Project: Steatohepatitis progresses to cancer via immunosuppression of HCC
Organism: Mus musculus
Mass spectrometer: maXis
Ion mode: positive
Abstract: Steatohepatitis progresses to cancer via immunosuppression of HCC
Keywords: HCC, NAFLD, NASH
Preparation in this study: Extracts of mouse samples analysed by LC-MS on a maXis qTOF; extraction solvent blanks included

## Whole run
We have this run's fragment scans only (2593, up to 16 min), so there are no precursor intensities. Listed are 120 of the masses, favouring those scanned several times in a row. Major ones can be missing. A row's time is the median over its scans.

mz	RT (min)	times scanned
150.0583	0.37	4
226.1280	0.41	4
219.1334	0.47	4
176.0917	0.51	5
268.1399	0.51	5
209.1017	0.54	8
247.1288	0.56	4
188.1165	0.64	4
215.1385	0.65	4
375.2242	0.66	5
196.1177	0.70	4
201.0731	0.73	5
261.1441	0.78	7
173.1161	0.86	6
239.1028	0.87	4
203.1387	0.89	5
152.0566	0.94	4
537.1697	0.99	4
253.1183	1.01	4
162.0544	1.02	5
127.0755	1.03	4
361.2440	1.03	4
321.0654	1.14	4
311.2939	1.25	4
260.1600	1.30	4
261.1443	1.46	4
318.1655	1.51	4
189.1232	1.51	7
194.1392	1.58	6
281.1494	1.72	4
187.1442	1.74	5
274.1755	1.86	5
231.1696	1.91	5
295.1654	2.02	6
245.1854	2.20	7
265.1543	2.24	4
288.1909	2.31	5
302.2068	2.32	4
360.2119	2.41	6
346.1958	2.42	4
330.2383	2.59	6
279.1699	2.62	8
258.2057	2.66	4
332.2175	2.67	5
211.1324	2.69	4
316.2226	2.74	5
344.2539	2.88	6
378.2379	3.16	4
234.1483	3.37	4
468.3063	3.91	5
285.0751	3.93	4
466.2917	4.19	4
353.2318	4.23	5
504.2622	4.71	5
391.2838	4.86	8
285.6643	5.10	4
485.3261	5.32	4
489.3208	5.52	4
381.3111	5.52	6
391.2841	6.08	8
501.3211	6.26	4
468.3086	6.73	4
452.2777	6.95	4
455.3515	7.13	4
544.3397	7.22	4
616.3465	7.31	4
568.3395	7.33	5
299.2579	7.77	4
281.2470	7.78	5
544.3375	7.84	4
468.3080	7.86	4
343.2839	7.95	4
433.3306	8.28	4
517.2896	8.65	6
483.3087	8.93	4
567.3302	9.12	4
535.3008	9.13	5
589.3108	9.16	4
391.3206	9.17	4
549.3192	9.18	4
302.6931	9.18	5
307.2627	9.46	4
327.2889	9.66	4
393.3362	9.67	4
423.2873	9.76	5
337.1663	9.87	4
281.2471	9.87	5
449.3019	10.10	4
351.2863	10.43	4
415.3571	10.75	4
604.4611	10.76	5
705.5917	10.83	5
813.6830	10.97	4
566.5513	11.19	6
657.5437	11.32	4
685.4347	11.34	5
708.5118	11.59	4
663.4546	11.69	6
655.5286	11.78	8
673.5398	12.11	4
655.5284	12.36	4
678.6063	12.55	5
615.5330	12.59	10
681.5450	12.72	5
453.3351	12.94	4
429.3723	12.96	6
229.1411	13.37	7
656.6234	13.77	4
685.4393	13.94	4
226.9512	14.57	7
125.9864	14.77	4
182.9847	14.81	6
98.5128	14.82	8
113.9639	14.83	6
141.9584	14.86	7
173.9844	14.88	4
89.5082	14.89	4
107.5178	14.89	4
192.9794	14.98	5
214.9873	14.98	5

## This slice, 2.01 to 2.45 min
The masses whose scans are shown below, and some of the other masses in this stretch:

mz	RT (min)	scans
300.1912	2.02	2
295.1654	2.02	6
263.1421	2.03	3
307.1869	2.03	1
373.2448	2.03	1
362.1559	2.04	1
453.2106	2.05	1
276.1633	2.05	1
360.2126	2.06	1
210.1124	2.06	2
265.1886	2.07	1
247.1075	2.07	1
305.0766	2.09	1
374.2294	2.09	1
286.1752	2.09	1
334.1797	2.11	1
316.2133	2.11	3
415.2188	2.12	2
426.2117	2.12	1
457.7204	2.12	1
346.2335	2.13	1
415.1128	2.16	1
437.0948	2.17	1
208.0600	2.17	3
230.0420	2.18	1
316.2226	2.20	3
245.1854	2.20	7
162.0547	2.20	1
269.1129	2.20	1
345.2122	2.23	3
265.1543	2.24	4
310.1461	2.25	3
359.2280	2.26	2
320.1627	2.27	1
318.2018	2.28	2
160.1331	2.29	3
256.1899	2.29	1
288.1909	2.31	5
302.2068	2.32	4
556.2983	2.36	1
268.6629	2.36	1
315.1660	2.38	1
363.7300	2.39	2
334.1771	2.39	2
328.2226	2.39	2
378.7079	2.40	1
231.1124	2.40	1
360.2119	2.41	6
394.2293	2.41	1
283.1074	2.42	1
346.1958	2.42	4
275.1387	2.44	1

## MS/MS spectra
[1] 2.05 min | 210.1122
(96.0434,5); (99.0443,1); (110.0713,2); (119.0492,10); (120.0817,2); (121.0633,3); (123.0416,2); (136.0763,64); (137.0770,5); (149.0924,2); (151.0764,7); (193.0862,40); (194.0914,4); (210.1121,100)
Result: [M+H]+ of C11H15NO3, probably Tyrosine ethyl ester, CCOC(=O)C(N)Cc1ccc(O)cc1. Confidence 0.73. Class: Carboxylic acids and derivatives. A better scan would help confirm this.
Ranked candidates for C11H15NO3 [M+H]+: Tyrosine ethyl ester, CCOC(=O)C(N)Cc1ccc(O)cc1 (73%) | not listed (27%)
Fragment ions: 96.0434 = C5H6NO+ (C6H10O2 lost) | 119.0492 = C8H7O+ (C3H9NO2 lost) | 136.0763 = C8H10NO+ tyrosine immonium | 193.0862 = C11H13O3+ (NH3 lost) | 210.1121 = precursor

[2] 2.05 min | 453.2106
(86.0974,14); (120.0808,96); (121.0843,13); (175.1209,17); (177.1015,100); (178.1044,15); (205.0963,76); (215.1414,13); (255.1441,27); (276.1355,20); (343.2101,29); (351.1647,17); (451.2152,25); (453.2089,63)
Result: Fragments with one fitting formula: 120.0808 C8H10N+. Possible markers: 120.0808 (phenylalanine immonium). Ranked ion formulas (unconfirmed): C22H28F3N4O3+ 0.10. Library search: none.

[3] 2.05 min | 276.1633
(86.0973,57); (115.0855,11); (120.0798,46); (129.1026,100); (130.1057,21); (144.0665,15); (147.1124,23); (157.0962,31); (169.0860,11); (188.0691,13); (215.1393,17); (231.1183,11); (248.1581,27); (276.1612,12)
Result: Fragments with one fitting formula: 147.1124 C6H15N2O2+. Formula: undetermined. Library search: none.

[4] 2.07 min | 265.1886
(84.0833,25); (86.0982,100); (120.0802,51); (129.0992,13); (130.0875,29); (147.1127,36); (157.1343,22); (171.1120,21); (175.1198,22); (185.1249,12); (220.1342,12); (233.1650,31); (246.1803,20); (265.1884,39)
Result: Fragments with one fitting formula: 147.1127 C6H15N2O2+, 120.0802 C8H10N+. Possible markers: 120.0802 (phenylalanine immonium). Formula: undetermined. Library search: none.

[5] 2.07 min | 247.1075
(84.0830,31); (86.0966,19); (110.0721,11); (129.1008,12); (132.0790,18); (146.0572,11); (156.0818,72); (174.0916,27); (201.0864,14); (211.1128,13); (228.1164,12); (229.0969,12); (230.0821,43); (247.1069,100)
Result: Composition C13H15N2O3+; not identified further.

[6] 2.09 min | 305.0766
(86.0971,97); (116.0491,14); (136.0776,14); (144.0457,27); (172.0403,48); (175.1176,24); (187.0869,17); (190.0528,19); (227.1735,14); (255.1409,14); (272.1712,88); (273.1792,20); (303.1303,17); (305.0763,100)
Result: Tentative composition C14H13N2O6+. A better scan would help confirm this.

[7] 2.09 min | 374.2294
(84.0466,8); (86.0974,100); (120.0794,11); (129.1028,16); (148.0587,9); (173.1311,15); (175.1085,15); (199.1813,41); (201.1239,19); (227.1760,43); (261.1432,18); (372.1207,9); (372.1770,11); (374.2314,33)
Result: Tentative composition C17H32N3O6+. A better scan would help confirm this. Confidence 0.68.
Ranked candidates for C17H31N3O6 [M+H]+: Leu-Leu-Glu, CC(C)CC(N)C(=O)NC(CC(C)C)C(=O)NC(CCC(=O)O)C(=O)O (13%) | Ile-Leu-Glu, CCC(C)C(N)C(=O)NC(CC(C)C)C(=O)NC(CCC(=O)O)C(=O)O (3%) | not listed (84%)
Fragment ions: 129.1028 = C6H13N2O+ | 175.1085 = C7H15N2O3+ (C10H17NO3 lost) | 199.1813 = C11H23N2O+ (C6H9NO5 lost) | 201.1239 = C9H17N2O3+ (C8H15NO3 lost) | 227.1760 = C12H23N2O2+ (C5H9NO4 lost) | 261.1432 = C11H21N2O5+ (C6H11NO lost) | 374.2314 = precursor

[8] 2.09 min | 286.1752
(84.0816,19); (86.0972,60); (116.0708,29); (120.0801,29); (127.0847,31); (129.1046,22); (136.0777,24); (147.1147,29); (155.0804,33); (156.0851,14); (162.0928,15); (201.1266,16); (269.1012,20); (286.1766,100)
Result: C13H24N3O4+; most likely C13H23N3O4 as [M+H]+. No structure assigned.

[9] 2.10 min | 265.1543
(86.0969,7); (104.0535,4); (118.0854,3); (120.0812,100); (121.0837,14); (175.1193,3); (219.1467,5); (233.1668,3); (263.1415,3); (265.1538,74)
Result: [M+H]+, C14H20N2O3, O=C(NC(C(=O)O)C(C)C)C(N)Cc1ccccc1, Phenylalanylvaline [level 2] No standard was run, so an isomer is possible.
Fragment ions: 86.0969 = C5H12N+ (C9H9NO3 lost) | 118.0854 = C5H12NO2+ (piece *NC(C(=O)O)C(C)C) | 120.0812 = C8H10N+ phenylalanine immonium | 265.1538 = precursor

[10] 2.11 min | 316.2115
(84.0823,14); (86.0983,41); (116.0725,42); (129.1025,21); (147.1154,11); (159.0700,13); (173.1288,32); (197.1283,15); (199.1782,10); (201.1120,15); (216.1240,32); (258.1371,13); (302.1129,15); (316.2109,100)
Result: Tentative composition C16H30NO5+. A better scan would help confirm this.

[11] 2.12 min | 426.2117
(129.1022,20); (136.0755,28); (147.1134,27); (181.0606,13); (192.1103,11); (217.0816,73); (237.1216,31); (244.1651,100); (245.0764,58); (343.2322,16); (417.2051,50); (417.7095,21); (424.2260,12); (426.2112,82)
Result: Fragments with one fitting formula: 136.0755 C8H10NO+, 129.1022 C6H13N2O+. Possible markers: 136.0755 (tyrosine immonium). Formula: undetermined. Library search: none.

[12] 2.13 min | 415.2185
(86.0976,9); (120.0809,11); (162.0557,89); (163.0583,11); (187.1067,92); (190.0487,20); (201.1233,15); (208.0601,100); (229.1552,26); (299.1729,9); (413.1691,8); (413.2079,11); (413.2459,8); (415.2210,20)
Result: C18H31N4O7+; most likely C18H30N4O7 as [M+H]+. No structure assigned. Confidence 0.93. Class: Polypeptides. A better scan would help confirm this.
Ranked candidates for C18H30N4O7 [M+H]+: CC(C)CC(NC(=O)C(CCC(=O)O)NC(=O)CNC(=O)C1CCCN1)C(=O)O (in silico) (6%) | CCC(C)C(NC(=O)C(CCC(=O)O)NC(=O)CNC(=O)C1CCCN1)C(=O)O (in silico) (5%) | not listed (89%)
Fragment ions: 120.0809 = C8H10N+ | 162.0557 = C9H8NO2+ | 187.1067 = C8H15N2O3+ | 190.0487 = C8H6N4O2+• | 201.1233 = C9H17N2O3+ | 208.0601 = C10H10NO4+ | 229.1552 = C11H21N2O3+ (C7H10N2O4 lost) | 415.2210 = precursor

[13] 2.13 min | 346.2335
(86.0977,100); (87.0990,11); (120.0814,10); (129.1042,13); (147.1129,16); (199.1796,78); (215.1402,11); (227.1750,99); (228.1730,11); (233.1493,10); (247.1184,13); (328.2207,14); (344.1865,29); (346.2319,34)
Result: C16H32N3O5+; most likely C16H31N3O5 as [M+H]+. No structure assigned. A better scan would help confirm this. Confidence 0.92.
Fragment ions: 120.0814 = C8H10N+ | 147.1129 = C6H15N2O2+ (C10H17NO3 lost) | 199.1796 = C11H23N2O+ (C5H9NO4 lost) | 227.1750 = C12H23N2O2+ (C4H9NO3 lost) | 233.1493 = C10H21N2O4+ (C6H11NO lost) | 346.2319 = precursor

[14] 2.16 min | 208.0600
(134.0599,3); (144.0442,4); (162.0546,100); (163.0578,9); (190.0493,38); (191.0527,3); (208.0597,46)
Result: Composition C10H10NO4+; not identified further. Confidence 1.00.
Fragment ions: 144.0442 = C9H6NO+ (CH2O2 + H2O lost) | 162.0546 = C9H8NO2+ (CH2O2 lost) | 190.0493 = C10H8NO3+ (H2O lost) | 208.0597 = precursor

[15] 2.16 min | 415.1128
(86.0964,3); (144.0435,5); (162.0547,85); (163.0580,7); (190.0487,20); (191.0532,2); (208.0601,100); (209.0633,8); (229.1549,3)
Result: Composition C20H19N2O8+; not identified further. Confidence 0.98.
Fragment ions: 144.0435 = C9H6NO+ | 162.0547 = C9H8NO2+ | 208.0601 = C10H10NO4+

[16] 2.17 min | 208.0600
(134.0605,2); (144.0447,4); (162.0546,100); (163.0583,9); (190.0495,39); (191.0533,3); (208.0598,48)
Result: Composition C10H10NO4+; not identified further. Confidence 1.00.
Fragment ions: 162.0546 = C9H8NO2+ (CH2O2 lost) | 190.0495 = C10H8NO3+ (H2O lost) | 208.0598 = precursor

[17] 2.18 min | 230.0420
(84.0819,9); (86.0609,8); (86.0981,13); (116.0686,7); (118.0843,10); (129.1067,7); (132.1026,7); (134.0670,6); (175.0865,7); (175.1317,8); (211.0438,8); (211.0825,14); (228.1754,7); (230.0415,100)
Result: Composition C10H9NNaO4+; not identified further. This ion alone may not settle the call.

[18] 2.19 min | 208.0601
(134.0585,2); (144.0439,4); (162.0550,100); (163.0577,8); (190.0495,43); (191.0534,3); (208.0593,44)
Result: Composition C10H10NO4+; not identified further. Confidence 1.00.
Fragment ions: 144.0439 = C9H6NO+ (CH2O2 + H2O lost) | 162.0550 = C9H8NO2+ (CH2O2 lost) | 190.0495 = C10H8NO3+ (H2O lost) | 208.0593 = precursor

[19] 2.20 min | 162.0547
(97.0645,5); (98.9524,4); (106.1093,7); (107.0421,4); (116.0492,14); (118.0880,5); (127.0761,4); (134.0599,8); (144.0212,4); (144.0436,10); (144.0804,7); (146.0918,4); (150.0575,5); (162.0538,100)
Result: Composition C9H8NO2+; not identified further. Possibly formed in the source.

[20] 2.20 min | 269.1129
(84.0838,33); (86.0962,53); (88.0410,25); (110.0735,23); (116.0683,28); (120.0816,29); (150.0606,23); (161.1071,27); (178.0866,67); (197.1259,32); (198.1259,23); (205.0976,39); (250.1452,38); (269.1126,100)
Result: Tentative composition C12H17N2O5+.

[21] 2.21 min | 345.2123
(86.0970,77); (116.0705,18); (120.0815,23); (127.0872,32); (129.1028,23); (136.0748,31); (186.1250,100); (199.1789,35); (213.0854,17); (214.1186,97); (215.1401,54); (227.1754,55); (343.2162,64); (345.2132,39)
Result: C15H29N4O5+; most likely C15H28N4O5 as [M+H]+. No structure assigned. Confidence 0.94.
Ranked candidates for C15H28N4O5 [M+H]+: Asn-Val-Ile, CCC(C)C(NC(=O)C(NC(=O)C(N)CC(N)=O)C(C)C)C(=O)O (7%) | Asn-Val-Leu, CC(C)CC(NC(=O)C(NC(=O)C(N)CC(N)=O)C(C)C)C(=O)O (5%) | Asn-Ile-Val, CCC(C)C(NC(=O)C(N)CC(N)=O)C(=O)NC(C(=O)O)C(C)C (3%) | not listed (85%)
Fragment ions: 86.0970 = C5H12N+ | 116.0705 = C5H10NO2+ | 120.0815 = C8H10N+ | 127.0872 = C6H11N2O+ | 129.1028 = C6H13N2O+ | 136.0748 = C8H10NO+ | 214.1186 = C9H16N3O3+ (C6H13NO2 lost) | 227.1754 = C12H23N2O2+ (C3H6N2O3 lost) | 345.2132 = precursor

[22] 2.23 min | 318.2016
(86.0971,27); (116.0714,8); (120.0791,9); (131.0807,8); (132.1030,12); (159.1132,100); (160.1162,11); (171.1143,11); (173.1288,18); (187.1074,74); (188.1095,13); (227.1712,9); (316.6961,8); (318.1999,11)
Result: C14H28N3O5+; most likely C14H27N3O5 as [M+H]+. No structure assigned. Confidence 0.95.
Ranked candidates for C14H27N3O5 [M+H]+: Ser-Val-Ile, CCC(C)C(NC(=O)C(NC(=O)C(N)CO)C(C)C)C(=O)O (12%) | Ser-Val-Leu, CC(C)CC(NC(=O)C(NC(=O)C(N)CO)C(C)C)C(=O)O (6%) | not listed (82%)
Fragment ions: 86.0971 = C5H12N+ | 116.0714 = C5H10NO2+ | 131.0807 = C5H11N2O2+ (C9H17NO3 lost) | 159.1132 = C7H15N2O2+ (C7H13NO3 lost) | 173.1288 = C8H17N2O2+ (C6H11NO3 lost) | 187.1074 = C8H15N2O3+ (C6H13NO2 lost) | 318.1999 = precursor

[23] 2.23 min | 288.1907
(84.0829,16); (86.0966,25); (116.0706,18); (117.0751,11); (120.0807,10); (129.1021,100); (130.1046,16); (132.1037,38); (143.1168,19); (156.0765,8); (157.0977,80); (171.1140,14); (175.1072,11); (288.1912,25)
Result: C13H26N3O4+; most likely C13H25N3O4 as [M+H]+. No structure assigned. Confidence 0.96.
Ranked candidates for C13H25N3O4 [M+H]+: Gly-Val-Leu, CC(C)CC(NC(=O)C(NC(=O)CN)C(C)C)C(=O)O (16%) | Gly-Leu-Val, CC(C)CC(NC(=O)CN)C(=O)NC(C(=O)O)C(C)C (11%) | Gly-Val-Ile, CCC(C)C(NC(=O)C(NC(=O)CN)C(C)C)C(=O)O (9%) | Gly-Ile-Val, CCC(C)C(NC(=O)CN)C(=O)NC(C(=O)O)C(C)C (7%) | not listed (57%)
Fragment ions: 86.0966 = C5H12N+ | 116.0706 = C5H10NO2+ (C8H16N2O2 lost) | 120.0807 = C8H10N+ | 129.1021 = C6H13N2O+ (C7H13NO3 lost) | 143.1168 = C7H15N2O+ (C6H11NO3 lost) | 156.0765 = C6H10N3O2+ (C7H16O2 lost) | 157.0977 = C7H13N2O2+ (C6H13NO2 lost) | 175.1072 = C7H15N2O3+ (C6H11NO lost) | 288.1912 = precursor

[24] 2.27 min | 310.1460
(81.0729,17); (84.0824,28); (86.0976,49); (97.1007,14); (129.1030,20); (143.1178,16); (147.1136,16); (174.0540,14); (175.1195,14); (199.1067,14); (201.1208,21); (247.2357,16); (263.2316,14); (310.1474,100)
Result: Tentative composition C16H24NO3S+. A better scan would help confirm this.

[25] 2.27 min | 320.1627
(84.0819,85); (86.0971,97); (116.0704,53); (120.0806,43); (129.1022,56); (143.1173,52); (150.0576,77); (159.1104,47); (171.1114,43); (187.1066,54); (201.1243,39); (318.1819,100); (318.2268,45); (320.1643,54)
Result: Tentative composition C13H26N3O4S+. A better scan would help confirm this.

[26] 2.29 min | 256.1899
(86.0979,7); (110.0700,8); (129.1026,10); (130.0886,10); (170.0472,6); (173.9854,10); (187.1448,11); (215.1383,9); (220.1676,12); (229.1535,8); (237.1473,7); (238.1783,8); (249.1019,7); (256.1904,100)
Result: Tentative composition C14H26NO3+. A better scan would help confirm this.

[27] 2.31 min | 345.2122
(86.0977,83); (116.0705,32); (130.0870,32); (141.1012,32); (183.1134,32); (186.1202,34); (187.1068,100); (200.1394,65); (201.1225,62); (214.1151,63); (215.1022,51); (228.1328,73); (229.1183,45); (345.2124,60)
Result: C15H29N4O5+; most likely C15H28N4O5 as [M+H]+. No structure assigned. Confidence 0.95.
Fragment ions: 116.0705 = C5H10NO2+ | 130.0870 = C6H12NO2+ | 141.1012 = C7H13N2O+ | 183.1134 = C9H15N2O2+ (C6H14N2O3 lost) | 187.1068 = C8H15N2O3+ (C7H14N2O2 lost) | 200.1394 = C9H18N3O2+ (C6H11NO3 lost) | 201.1225 = C9H17N2O3+ (C6H12N2O2 lost) | 215.1022 = C9H15N2O4+ (C6H14N2O lost) | 229.1183 = C10H17N2O4+ (C5H12N2O lost) | 345.2124 = precursor

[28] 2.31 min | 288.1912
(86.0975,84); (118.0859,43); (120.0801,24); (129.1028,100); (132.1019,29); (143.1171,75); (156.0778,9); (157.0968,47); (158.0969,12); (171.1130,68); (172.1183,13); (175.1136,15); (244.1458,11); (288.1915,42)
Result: C13H26N3O4+; most likely C13H25N3O4 as [M+H]+. No structure assigned. Confidence 0.95.
Ranked candidates for C13H25N3O4 [M+H]+: Gly-Val-Leu, CC(C)CC(NC(=O)C(NC(=O)CN)C(C)C)C(=O)O (16%) | Gly-Leu-Val, CC(C)CC(NC(=O)CN)C(=O)NC(C(=O)O)C(C)C (11%) | Gly-Val-Ile, CCC(C)C(NC(=O)C(NC(=O)CN)C(C)C)C(=O)O (9%) | Gly-Ile-Val, CCC(C)C(NC(=O)CN)C(=O)NC(C(=O)O)C(C)C (7%) | not listed (57%)
Fragment ions: 118.0859 = C5H12NO2+ (C8H14N2O2 lost) | 120.0801 = C8H10N+ | 129.1028 = C6H13N2O+ (C7H13NO3 lost) | 132.1019 = C6H14NO2+ (C7H12N2O2 lost) | 143.1171 = C7H15N2O+ (C6H11NO3 lost) | 157.0968 = C7H13N2O2+ (C6H13NO2 lost) | 158.0969 = C11H12N+ | 171.1130 = C8H15N2O2+ (C5H11NO2 lost) | 288.1915 = precursor

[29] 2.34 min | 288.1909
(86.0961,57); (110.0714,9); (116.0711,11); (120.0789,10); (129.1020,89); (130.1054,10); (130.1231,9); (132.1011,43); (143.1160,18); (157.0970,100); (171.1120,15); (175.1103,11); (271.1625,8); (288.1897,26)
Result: C13H26N3O4+; most likely C13H25N3O4 as [M+H]+. No structure assigned. Confidence 0.95.
Ranked candidates for C13H25N3O4 [M+H]+: Gly-Val-Leu, CC(C)CC(NC(=O)C(NC(=O)CN)C(C)C)C(=O)O (16%) | Gly-Leu-Val, CC(C)CC(NC(=O)CN)C(=O)NC(C(=O)O)C(C)C (11%) | Gly-Val-Ile, CCC(C)C(NC(=O)C(NC(=O)CN)C(C)C)C(=O)O (9%) | Gly-Ile-Val, CCC(C)C(NC(=O)CN)C(=O)NC(C(=O)O)C(C)C (7%) | not listed (57%)
Fragment ions: 86.0961 = C5H12N+ | 110.0714 = C5H8N3+ (C8H18O4 lost) | 116.0711 = C5H10NO2+ (C8H16N2O2 lost) | 129.1020 = C6H13N2O+ (C7H13NO3 lost) | 130.1231 = C7H16NO+ (C6H10N2O3 lost) | 132.1011 = C6H14NO2+ (C7H12N2O2 lost) | 157.0970 = C7H13N2O2+ (C6H13NO2 lost) | 171.1120 = C8H15N2O2+ (C5H11NO2 lost) | 175.1103 = C10H13N3+• | 288.1897 = precursor

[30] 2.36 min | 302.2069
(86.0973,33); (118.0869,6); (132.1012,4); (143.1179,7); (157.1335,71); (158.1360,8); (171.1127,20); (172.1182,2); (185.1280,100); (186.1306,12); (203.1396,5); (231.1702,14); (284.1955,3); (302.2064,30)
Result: C14H28N3O4+; most likely C14H27N3O4 as [M+H]+. No structure assigned. Confidence 1.00.
Ranked candidates for C14H27N3O4 [M+H]+: Ala-Leu-Val, CC(C)CC(NC(=O)C(C)N)C(=O)NC(C(=O)O)C(C)C (18%) | Ala-Ile-Val, CCC(C)C(NC(=O)C(C)N)C(=O)NC(C(=O)O)C(C)C (9%) | Ala-Val-Leu, CC(C)CC(NC(=O)C(NC(=O)C(C)N)C(C)C)C(=O)O (3%) | not listed (70%)
Fragment ions: 86.0973 = C5H12N+ | 118.0869 = C5H12NO2+ (C9H16N2O2 lost) | 143.1179 = C7H15N2O+ (C7H13NO3 lost) | 157.1335 = C8H17N2O+ (C6H11NO3 lost) | 171.1127 = C8H15N2O2+ (C6H13NO2 lost) | 185.1280 = C9H17N2O2+ (C5H11NO2 lost) | 203.1396 = C9H19N2O3+ (C5H9NO lost) | 231.1702 = C11H23N2O3+ (C3H5NO lost) | 302.2064 = precursor

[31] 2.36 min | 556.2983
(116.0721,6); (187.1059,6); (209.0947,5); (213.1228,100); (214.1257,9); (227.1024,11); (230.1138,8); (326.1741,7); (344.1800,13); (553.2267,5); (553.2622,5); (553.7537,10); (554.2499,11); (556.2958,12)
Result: C25H42N5O9+; most likely C25H41N5O9 as [M+H]+. No structure assigned. Confidence 0.91.
Ranked candidates for C25H41N5O9 [M+H]+: CC(=O)NC(C(=O)NC(C(=O)NC(C(=O)N1CCCC1C(=O)N1CCCC1C(=O)O)C(C)C)C(C)O)C(C)O (in silico) (21%) | not listed (79%)
Fragment ions: 213.1228 = C10H17N2O3+ | 227.1024 = C10H15N2O4+ | 230.1138 = C9H16N3O4+ | 344.1800 = C15H26N3O6+ | 556.2958 = precursor

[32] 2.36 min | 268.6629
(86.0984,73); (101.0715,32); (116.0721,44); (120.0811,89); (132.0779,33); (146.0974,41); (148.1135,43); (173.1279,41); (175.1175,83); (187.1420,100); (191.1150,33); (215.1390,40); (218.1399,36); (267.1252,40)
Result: Formula: undetermined. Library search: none.

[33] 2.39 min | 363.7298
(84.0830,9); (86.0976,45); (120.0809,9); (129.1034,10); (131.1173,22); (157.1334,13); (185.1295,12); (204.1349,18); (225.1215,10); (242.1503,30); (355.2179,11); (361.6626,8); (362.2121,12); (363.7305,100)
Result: Fragments with one fitting formula: 157.1334 C8H17N2O+, 120.0809 C8H10N+. Possible markers: 120.0809 (phenylalanine immonium). Formula: undetermined. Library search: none.

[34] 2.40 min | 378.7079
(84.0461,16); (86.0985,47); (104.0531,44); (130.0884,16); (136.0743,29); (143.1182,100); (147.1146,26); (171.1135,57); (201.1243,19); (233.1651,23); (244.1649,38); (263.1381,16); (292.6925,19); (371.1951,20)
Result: Fragments with one fitting formula: 143.1182 C7H15N2O+. Formula: undetermined. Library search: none.

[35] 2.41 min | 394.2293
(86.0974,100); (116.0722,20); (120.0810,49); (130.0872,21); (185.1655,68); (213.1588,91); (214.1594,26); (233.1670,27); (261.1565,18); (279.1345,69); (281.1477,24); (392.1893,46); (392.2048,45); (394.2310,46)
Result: Fragments with one fitting formula: 120.0810 C8H10N+. Possible markers: 120.0810 (phenylalanine immonium). Formula: undetermined. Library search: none.

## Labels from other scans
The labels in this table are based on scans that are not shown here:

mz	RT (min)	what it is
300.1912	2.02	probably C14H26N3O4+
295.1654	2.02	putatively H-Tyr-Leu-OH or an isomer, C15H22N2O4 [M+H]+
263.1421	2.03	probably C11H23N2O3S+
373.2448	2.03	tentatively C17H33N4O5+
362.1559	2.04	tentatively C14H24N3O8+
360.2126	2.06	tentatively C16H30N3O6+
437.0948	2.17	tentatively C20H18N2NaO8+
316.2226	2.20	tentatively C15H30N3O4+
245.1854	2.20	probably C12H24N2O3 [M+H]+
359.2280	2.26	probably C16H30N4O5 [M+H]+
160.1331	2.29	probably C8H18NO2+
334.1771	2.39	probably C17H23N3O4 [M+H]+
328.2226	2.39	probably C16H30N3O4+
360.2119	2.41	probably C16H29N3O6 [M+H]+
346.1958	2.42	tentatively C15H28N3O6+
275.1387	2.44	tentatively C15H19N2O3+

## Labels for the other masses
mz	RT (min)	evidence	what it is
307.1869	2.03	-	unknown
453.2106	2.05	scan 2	unknown
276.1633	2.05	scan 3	unknown
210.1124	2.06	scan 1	likely Tyrosine ethyl ester, C11H15NO3 [M+H]+
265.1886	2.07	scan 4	unknown
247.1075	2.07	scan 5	probably C13H15N2O3+
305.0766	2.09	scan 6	tentatively C14H13N2O6+
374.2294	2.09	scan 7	tentatively C17H32N3O6+
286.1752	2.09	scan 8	probably C13H23N3O4 [M+H]+
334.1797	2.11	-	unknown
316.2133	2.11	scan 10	tentatively C16H30NO5+
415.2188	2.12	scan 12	probably C18H30N4O7 [M+H]+
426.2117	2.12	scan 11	unknown
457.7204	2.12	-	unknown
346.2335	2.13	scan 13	probably C16H31N3O5 [M+H]+
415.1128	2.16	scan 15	C20H19N2O8+
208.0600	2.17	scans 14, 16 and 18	C10H10NO4+
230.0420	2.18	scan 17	probably C10H9NNaO4+
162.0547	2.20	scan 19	probably C9H8NO2+
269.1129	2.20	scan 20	tentatively C12H17N2O5+
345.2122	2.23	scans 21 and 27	probably C15H28N4O5 [M+H]+
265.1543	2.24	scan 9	putatively Phenylalanylvaline, C14H20N2O3 [M+H]+
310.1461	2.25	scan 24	tentatively C16H24NO3S+
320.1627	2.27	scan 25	tentatively C13H26N3O4S+
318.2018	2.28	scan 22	probably C14H27N3O5 [M+H]+
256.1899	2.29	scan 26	tentatively C14H26NO3+
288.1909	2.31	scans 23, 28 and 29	probably C13H25N3O4 [M+H]+
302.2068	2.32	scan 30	probably C14H27N3O4 [M+H]+
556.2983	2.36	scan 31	probably C25H41N5O9 [M+H]+
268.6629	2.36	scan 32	unknown
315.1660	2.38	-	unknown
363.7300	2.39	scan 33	unknown
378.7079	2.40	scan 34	unknown
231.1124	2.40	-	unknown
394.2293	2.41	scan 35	unknown
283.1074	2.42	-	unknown